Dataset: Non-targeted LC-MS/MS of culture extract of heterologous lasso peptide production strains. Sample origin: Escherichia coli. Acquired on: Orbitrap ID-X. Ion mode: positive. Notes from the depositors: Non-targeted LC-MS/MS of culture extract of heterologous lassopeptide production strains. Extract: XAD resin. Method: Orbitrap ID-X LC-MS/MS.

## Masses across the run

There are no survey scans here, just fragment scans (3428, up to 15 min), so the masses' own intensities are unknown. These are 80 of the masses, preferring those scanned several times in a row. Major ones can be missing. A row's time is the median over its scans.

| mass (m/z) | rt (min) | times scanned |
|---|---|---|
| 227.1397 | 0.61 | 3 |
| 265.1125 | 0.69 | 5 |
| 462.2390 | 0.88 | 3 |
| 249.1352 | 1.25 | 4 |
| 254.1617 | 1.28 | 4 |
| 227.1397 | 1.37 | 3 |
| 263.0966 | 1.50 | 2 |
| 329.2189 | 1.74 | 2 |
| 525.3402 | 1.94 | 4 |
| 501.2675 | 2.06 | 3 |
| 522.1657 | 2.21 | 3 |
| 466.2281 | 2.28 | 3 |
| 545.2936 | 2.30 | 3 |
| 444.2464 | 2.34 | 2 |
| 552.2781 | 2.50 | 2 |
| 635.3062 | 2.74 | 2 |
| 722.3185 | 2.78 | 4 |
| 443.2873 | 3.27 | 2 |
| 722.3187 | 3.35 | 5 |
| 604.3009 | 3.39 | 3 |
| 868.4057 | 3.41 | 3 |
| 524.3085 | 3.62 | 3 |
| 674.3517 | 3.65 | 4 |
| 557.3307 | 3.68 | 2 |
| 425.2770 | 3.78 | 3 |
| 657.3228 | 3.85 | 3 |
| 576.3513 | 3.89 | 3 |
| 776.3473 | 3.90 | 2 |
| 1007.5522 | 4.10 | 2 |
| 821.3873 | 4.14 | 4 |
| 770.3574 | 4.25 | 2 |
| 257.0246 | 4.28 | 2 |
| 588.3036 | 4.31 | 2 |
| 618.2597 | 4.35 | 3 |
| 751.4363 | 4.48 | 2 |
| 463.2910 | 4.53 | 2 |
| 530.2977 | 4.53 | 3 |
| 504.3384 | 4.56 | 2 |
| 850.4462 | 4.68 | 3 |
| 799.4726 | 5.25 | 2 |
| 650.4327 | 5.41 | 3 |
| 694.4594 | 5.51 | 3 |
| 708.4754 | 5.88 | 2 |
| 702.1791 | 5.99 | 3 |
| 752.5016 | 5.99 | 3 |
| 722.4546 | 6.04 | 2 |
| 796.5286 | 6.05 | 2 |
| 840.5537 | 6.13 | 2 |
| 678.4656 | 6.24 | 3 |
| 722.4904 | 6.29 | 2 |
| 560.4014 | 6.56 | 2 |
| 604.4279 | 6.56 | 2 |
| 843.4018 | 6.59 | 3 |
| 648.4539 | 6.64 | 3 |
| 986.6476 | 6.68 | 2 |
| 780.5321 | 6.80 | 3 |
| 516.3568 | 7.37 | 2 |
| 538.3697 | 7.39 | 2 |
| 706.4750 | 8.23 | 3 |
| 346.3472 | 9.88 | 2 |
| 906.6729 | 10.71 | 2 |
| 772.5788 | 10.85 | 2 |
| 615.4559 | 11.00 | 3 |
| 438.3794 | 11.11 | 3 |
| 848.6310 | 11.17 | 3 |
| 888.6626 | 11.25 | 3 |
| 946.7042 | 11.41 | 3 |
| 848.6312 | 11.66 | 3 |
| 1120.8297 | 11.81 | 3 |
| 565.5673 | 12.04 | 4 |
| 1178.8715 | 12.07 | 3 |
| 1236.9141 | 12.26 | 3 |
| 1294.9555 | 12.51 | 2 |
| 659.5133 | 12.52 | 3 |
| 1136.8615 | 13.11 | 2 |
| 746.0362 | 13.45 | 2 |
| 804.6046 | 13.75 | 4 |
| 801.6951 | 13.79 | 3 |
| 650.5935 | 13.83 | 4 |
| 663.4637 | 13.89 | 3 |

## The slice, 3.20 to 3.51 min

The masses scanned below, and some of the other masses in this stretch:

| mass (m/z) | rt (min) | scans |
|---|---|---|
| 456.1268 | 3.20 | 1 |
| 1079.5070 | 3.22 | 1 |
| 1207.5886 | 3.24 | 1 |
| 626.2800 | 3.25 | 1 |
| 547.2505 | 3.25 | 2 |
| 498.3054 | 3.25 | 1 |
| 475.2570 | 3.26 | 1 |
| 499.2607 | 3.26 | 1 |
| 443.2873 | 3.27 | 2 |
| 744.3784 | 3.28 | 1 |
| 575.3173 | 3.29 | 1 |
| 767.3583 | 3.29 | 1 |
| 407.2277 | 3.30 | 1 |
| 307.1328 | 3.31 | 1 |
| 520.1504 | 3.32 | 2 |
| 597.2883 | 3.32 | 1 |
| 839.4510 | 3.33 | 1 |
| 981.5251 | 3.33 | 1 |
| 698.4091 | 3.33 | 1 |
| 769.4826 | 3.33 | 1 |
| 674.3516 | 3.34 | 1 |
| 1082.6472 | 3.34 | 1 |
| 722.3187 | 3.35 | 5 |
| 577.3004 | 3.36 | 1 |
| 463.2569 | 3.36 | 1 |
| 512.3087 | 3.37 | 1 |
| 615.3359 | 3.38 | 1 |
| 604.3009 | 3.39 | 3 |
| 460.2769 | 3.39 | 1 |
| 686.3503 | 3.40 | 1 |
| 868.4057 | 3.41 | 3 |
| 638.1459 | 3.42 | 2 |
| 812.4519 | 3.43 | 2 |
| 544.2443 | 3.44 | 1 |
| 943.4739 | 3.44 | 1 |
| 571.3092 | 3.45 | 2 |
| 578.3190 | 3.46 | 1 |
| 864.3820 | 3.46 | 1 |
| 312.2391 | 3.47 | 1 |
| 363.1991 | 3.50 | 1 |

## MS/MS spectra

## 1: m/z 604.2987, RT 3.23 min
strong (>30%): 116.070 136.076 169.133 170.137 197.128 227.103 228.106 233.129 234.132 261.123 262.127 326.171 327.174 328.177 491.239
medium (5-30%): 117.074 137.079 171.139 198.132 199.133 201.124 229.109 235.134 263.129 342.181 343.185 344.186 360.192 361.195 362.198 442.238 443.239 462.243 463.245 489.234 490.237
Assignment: Likely beta-casochemotide-1, CC(C)C(NC(=O)C1CCCN1C(=O)C(N)Cc1ccc(O)cc1)C(=O)NC(CCC(=O)O)C(=O)N1CCCC1C(=O)O or a close isomer (C29H41N5O9, [M+H]+). Confidence 0.72. Class: Polypeptides.
Peaks:
  491.239: C25H35N2O8+ loss of C4H7N3O
  489.234: C24H33N4O7+ loss of C5H9NO2
  463.245: C24H35N2O7+ loss of C5H7N3O2
  443.239: C21H35N2O8+ loss of C8H7N3O
  442.238: C27H30N4O2+•
  360.192: C19H26N3O4+
  344.186: C20H26NO4+
  342.181: C19H24N3O3+
  327.174: C24H23O+
  326.171: C15H24N3O5+
  263.129: C16H15N4+
  261.123: C14H17N2O3+
  233.129: C13H17N2O2+
  229.109: C12H13N4O+
  227.103: C10H15N2O4+
  201.124: C9H17N2O3+
  197.128: C10H17N2O2+
  169.133: C9H17N2O+
  136.076: C8H10NO+
  116.070: C5H10NO2+

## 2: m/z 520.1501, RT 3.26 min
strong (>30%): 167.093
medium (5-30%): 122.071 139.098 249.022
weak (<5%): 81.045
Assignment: Small ions: 167.093 C7H11N4O+, 139.098 C6H11N4+, 122.071 C6H8N3+.

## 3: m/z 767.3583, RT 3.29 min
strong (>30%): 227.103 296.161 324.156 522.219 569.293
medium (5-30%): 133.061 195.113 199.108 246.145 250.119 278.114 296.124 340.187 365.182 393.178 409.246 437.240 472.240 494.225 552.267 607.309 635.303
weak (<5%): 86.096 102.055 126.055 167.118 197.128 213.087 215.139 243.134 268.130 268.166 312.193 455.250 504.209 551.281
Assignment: C33H51N8O13+; most likely C33H50N8O13 as [M+H]+. No structure assigned. Confidence 0.93. Class: Polypeptides.
Peaks:
  635.303: C29H43N6O10+ loss of C4H8N2O3
  250.119: C12H16N3O3+
  246.145: C10H20N3O4+
  227.103: C10H15N2O4+
  215.139: C10H19N2O3+
  199.108: C9H15N2O3+
  195.113: C10H15N2O2+
  133.061: C4H9N2O3+
  86.096: C5H12N+

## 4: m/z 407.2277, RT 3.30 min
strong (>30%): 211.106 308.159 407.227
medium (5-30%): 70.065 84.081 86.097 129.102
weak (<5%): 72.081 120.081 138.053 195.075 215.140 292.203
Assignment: C18H32N4NaO5+; most likely C18H32N4O5 as [M+Na]+. No structure assigned. Confidence 0.95. Class: Polypeptides.
Peaks:
  407.227: C18H32N4NaO5+ precursor
  308.159: C13H23N3NaO4+ loss of C5H9NO
  215.140: C10H19N2O3+ loss of C8H13N2NaO2
  211.106: C8H16N2NaO3+ loss of C10H16N2O2
  138.053: C5H9NNaO2+
  129.102: C6H13N2O+
  86.097: C5H12N+
  84.081: C5H10N+
  70.065: C4H8N+
Possible structures for C18H32N4O5 [M+Na]+ (probability):
  CCC(C)C(N)C(=O)NCC(=O)N1CCCC1C(=O)NC(C(=O)O)C(C)C (in silico) 12%
  CC(C)CC(N)C(=O)NCC(=O)N1CCCC1C(=O)NC(C(=O)O)C(C)C (in silico) 12%
  none of these 76%

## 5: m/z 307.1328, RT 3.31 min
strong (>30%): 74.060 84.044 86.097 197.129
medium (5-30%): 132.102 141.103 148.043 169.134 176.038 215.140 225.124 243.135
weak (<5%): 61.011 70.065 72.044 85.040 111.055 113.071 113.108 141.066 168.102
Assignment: C12H23N2O5S+; most likely C12H22N2O5S as [M+H]+. No structure assigned. Confidence 1.00. Class: Carboxylic acids and derivatives.
Peaks:
  243.135: C11H19N2O4+ loss of CH4OS
  225.124: C11H17N2O3+
  215.140: C10H19N2O3+ loss of C2H4O2S
  197.129: C10H17N2O2+ loss of C2H6O3S
  176.038: C6H10NO3S+ loss of C6H13NO2
  169.134: C9H17N2O+ loss of C3H6O4S
  148.043: C5H10NO2S+ loss of C7H13NO3
  141.103: C7H13N2O+ loss of C5H10O4S
  132.102: C6H14NO2+ loss of C6H9NO3S
  111.055: C5H7N2O+ loss of C7H16O4S
  86.097: C5H12N+
  84.044: C4H6NO+
  74.060: C3H8NO+
  70.065: C4H8N+

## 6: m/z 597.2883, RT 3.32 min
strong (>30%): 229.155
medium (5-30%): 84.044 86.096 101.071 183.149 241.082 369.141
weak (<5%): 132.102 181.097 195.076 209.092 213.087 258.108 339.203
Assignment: C26H41N6O10+; most likely C26H40N6O10 as [M+H]+. No structure assigned. Confidence 0.96.
Peaks:
  369.141: C15H21N4O7+
  241.082: C10H13N2O5+
  229.155: C11H21N2O3+
  183.149: C10H19N2O+
  132.102: C6H14NO2+
  101.071: C4H9N2O+
  86.096: C5H12N+
  84.044: C4H6NO+
Possible structures for C26H40N6O10 [M+H]+ (probability):
  CCC(C)C(NC(=O)C1CCCN1C(=O)C(CCC(N)=O)NC(=O)C(CCC(=O)O)NC(=O)C1CCC(=O)N1)C(=O)O (in silico) 11%
  CC(C)CC(NC(=O)C1CCCN1C(=O)C(CCC(N)=O)NC(=O)C(CCC(=O)O)NC(=O)C1CCC(=O)N1)C(=O)O (in silico) 3%
  none of these 86%

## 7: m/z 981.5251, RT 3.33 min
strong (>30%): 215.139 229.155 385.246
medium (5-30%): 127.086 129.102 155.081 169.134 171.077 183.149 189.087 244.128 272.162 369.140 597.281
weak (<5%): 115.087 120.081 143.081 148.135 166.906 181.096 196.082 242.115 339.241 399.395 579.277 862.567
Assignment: Small ions: 171.077 C7H11N2O3+, 169.134 C9H17N2O+, 129.102 C6H13N2O+, 127.086 C6H11N2O+.

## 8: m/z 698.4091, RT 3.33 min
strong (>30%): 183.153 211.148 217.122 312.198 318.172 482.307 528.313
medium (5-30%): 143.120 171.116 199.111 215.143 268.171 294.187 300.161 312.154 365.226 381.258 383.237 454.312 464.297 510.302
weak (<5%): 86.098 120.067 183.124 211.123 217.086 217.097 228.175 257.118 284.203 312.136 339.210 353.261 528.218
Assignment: C32H56N7O10+; most likely C32H55N7O10 as [M+H]+. No structure assigned. Confidence 0.97. Class: Polypeptides.
Peaks:
  528.313: C23H42N7O7+ loss of C9H14O3
  312.198: C9H26N7O5+
  217.122: C14H17O2+
  217.097: C12H13N2O2+
  215.143: C15H19O+
  211.148: C16H19+
  199.111: C14H15O+

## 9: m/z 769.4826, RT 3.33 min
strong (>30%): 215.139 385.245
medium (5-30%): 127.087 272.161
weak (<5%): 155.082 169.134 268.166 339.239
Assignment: Comes out with scan 4, and the two masses fit one molecule, C18H32N4O5, as [M+Na]+ there and [2M+H]+ here. So this ion is probably C36H65N8O10+.
Peaks:
  215.139: C10H19N2O3+
  155.082: C7H11N2O2+
  127.087: C6H11N2O+

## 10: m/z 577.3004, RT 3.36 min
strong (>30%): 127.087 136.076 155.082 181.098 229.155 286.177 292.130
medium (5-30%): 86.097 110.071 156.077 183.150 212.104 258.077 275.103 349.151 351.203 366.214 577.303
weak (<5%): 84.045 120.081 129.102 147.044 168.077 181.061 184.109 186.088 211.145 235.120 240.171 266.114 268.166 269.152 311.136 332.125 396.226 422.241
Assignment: C27H41N6O8+; most likely C27H40N6O8 as [M+H]+. No structure assigned. Confidence 0.94. Class: Polypeptides.
Peaks:
  577.303: C27H41N6O8+ precursor
  366.214: C17H28N5O4+
  351.203: C17H27N4O4+
  349.151: C16H21N4O5+
  292.130: C14H18N3O4+
  286.177: C13H24N3O4+
  268.166: C13H22N3O3+
  229.155: C11H21N2O3+
  212.104: C9H14N3O3+
  183.150: C10H19N2O+
  181.098: C9H13N2O2+
  181.061: C8H9N2O3+
  156.077: C6H10N3O2+
  155.082: C7H11N2O2+
  147.044: C9H7O2+
  136.076: C8H10NO+
  127.087: C6H11N2O+
  110.071: C5H8N3+
  86.097: C5H12N+

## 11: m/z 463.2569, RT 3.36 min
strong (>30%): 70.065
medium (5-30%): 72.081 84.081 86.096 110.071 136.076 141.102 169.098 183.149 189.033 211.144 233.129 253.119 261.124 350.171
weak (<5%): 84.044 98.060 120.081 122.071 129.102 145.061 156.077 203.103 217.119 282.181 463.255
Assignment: C23H35N4O6+; most likely C23H34N4O6 as [M+H]+. No structure assigned. Confidence 1.00. Class: Polypeptides.
Peaks:
  463.255: C23H35N4O6+ precursor
  350.171: C17H24N3O5+ loss of C6H11NO
  261.124: C14H17N2O3+
  253.119: C12H17N2O4+
  233.129: C13H17N2O2+
  211.144: C11H19N2O2+
  183.149: C10H19N2O+
  169.098: C8H13N2O2+
  141.102: C7H13N2O+
  136.076: C8H10NO+
  129.102: C6H13N2O+
  120.081: C8H10N+
  110.071: C5H8N3+
  98.060: C5H8NO+
  86.096: C5H12N+
  84.081: C5H10N+
  72.081: C4H10N+
  70.065: C4H8N+

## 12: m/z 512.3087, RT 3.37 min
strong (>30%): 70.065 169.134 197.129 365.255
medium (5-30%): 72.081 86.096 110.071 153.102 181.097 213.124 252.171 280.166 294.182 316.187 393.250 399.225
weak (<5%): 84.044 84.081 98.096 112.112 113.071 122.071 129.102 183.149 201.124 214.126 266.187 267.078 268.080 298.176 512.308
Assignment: C24H42N5O7+; most likely C24H41N5O7 as [M+H]+. No structure assigned. Confidence 0.98. Class: Polypeptides.
Peaks:
  512.308: C24H42N5O7+ precursor
  399.225: C18H31N4O6+ loss of C6H11NO
  393.250: C20H33N4O4+ loss of C4H9NO3
  316.187: C14H26N3O5+ loss of C10H16N2O2
  298.176: C14H24N3O4+
  294.182: C15H24N3O3+
  280.166: C14H22N3O3+
  252.171: C13H22N3O2+
  213.124: C10H17N2O3+
  197.129: C10H17N2O2+
  181.097: C9H13N2O2+
  169.134: C9H17N2O+
  153.102: C8H13N2O+
  110.071: C5H8N3+
  86.096: C5H12N+
  72.081: C4H10N+
  70.065: C4H8N+

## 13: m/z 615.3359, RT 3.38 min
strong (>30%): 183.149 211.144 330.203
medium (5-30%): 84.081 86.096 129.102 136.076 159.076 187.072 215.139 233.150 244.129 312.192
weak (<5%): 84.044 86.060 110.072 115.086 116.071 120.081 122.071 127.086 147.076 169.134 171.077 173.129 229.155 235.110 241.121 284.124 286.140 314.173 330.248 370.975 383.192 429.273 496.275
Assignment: C27H47N6O10+; most likely C27H46N6O10 as [M+H]+. No structure assigned. Confidence 0.98.
Peaks:
  330.203: C15H28N3O5+
  312.192: C15H26N3O4+
  244.129: C10H18N3O4+
  215.139: C10H19N2O3+
  211.144: C11H19N2O2+
  183.149: C10H19N2O+
  159.076: C6H11N2O3+
  136.076: C8H10NO+
  129.102: C6H13N2O+
  122.071: C6H8N3+
  120.081: C8H10N+
  110.072: C5H8N3+
  86.096: C5H12N+
  84.081: C5H10N+
  84.044: C4H6NO+

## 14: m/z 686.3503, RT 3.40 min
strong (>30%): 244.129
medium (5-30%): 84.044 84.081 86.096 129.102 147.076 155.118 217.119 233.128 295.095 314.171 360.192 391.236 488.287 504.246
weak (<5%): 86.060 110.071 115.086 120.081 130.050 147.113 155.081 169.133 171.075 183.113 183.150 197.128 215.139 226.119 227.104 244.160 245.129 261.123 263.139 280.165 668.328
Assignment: Small ions: 155.118 C8H15N2O+, 147.076 C5H11N2O3+, 129.102 C6H13N2O+, 86.096 C5H12N+, 84.081 C5H10N+, 84.044 C4H6NO+.

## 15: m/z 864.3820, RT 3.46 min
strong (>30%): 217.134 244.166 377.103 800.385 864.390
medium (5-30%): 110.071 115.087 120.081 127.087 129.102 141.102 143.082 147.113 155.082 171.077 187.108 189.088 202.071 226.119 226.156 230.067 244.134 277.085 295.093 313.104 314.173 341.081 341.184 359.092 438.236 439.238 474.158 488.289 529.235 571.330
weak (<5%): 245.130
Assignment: Small ions: 171.077 C7H11N2O3+, 155.082 C7H11N2O2+, 147.113 C6H15N2O2+, 143.082 C6H11N2O2+, 129.102 C6H13N2O+, 127.087 C6H11N2O+, 120.081 C8H10N+, 115.087 C5H11N2O+, 110.071 C5H8N3+.

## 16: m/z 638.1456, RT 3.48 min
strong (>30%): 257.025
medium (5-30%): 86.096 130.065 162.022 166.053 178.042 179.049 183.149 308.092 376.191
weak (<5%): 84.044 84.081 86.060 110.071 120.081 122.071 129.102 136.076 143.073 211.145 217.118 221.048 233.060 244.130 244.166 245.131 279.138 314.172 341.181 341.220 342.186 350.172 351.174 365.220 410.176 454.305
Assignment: Small ions: 130.065 C9H8N+, 86.096 C5H12N+.

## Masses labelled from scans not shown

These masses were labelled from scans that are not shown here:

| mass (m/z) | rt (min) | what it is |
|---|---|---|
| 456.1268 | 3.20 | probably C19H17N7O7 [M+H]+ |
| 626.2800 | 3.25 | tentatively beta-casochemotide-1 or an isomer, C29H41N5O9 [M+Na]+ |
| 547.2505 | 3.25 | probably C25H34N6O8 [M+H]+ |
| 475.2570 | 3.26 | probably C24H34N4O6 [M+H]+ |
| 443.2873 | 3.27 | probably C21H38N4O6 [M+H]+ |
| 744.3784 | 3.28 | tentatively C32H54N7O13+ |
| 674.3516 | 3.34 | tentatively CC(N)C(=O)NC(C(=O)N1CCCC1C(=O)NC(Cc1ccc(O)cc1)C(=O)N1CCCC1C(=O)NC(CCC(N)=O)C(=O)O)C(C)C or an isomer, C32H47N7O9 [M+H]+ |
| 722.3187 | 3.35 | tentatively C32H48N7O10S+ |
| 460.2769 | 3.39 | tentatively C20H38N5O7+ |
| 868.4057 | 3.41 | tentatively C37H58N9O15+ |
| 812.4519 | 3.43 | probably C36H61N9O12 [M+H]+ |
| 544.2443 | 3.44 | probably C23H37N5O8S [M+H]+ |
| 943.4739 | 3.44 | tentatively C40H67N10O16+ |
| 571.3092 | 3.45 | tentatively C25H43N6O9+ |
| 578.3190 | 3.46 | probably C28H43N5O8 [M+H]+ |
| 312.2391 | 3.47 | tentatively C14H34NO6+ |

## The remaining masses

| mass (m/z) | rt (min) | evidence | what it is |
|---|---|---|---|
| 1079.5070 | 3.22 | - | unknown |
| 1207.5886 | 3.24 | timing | probably [2M+H]+ of the molecule that gives 626.2800 (tentatively beta-casochemotide-1 or an isomer) |
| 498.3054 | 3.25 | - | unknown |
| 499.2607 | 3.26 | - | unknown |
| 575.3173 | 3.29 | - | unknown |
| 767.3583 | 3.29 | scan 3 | probably C33H50N8O13 [M+H]+ |
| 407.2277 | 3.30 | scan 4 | probably C18H32N4O5 [M+Na]+ |
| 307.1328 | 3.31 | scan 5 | probably C12H22N2O5S [M+H]+ |
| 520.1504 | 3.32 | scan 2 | unknown |
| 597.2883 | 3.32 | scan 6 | probably C26H40N6O10 [M+H]+ |
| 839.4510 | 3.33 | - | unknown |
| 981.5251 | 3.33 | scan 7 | unknown |
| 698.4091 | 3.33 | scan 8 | probably C32H55N7O10 [M+H]+ |
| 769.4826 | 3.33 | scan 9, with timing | probably [2M+H]+ of the molecule that gives 407.2277 (C18H32N4O5) |
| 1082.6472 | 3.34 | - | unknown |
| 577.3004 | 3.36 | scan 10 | probably C27H40N6O8 [M+H]+ |
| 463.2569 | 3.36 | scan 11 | probably C23H34N4O6 [M+H]+ |
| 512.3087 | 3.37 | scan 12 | probably C24H41N5O7 [M+H]+ |
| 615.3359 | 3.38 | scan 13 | probably C27H46N6O10 [M+H]+ |
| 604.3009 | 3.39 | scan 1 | likely beta-casochemotide-1 or an isomer, C29H41N5O9 [M+H]+ |
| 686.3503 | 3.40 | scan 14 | unknown |
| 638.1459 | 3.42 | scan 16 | unknown |
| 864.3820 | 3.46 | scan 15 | unknown |
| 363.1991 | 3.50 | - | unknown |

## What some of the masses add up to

- At 3.25 min, 2 masses probably come from one molecule, tentatively beta-casochemotide-1 or an isomer (C29H41N5O9): 626.2800 [M+Na]+ and 1207.5886 [2M+H]+.
- At 3.30 min, 2 masses probably come from one molecule, C18H32N4O5: 407.2277 [M+Na]+ and 769.4826 [2M+H]+.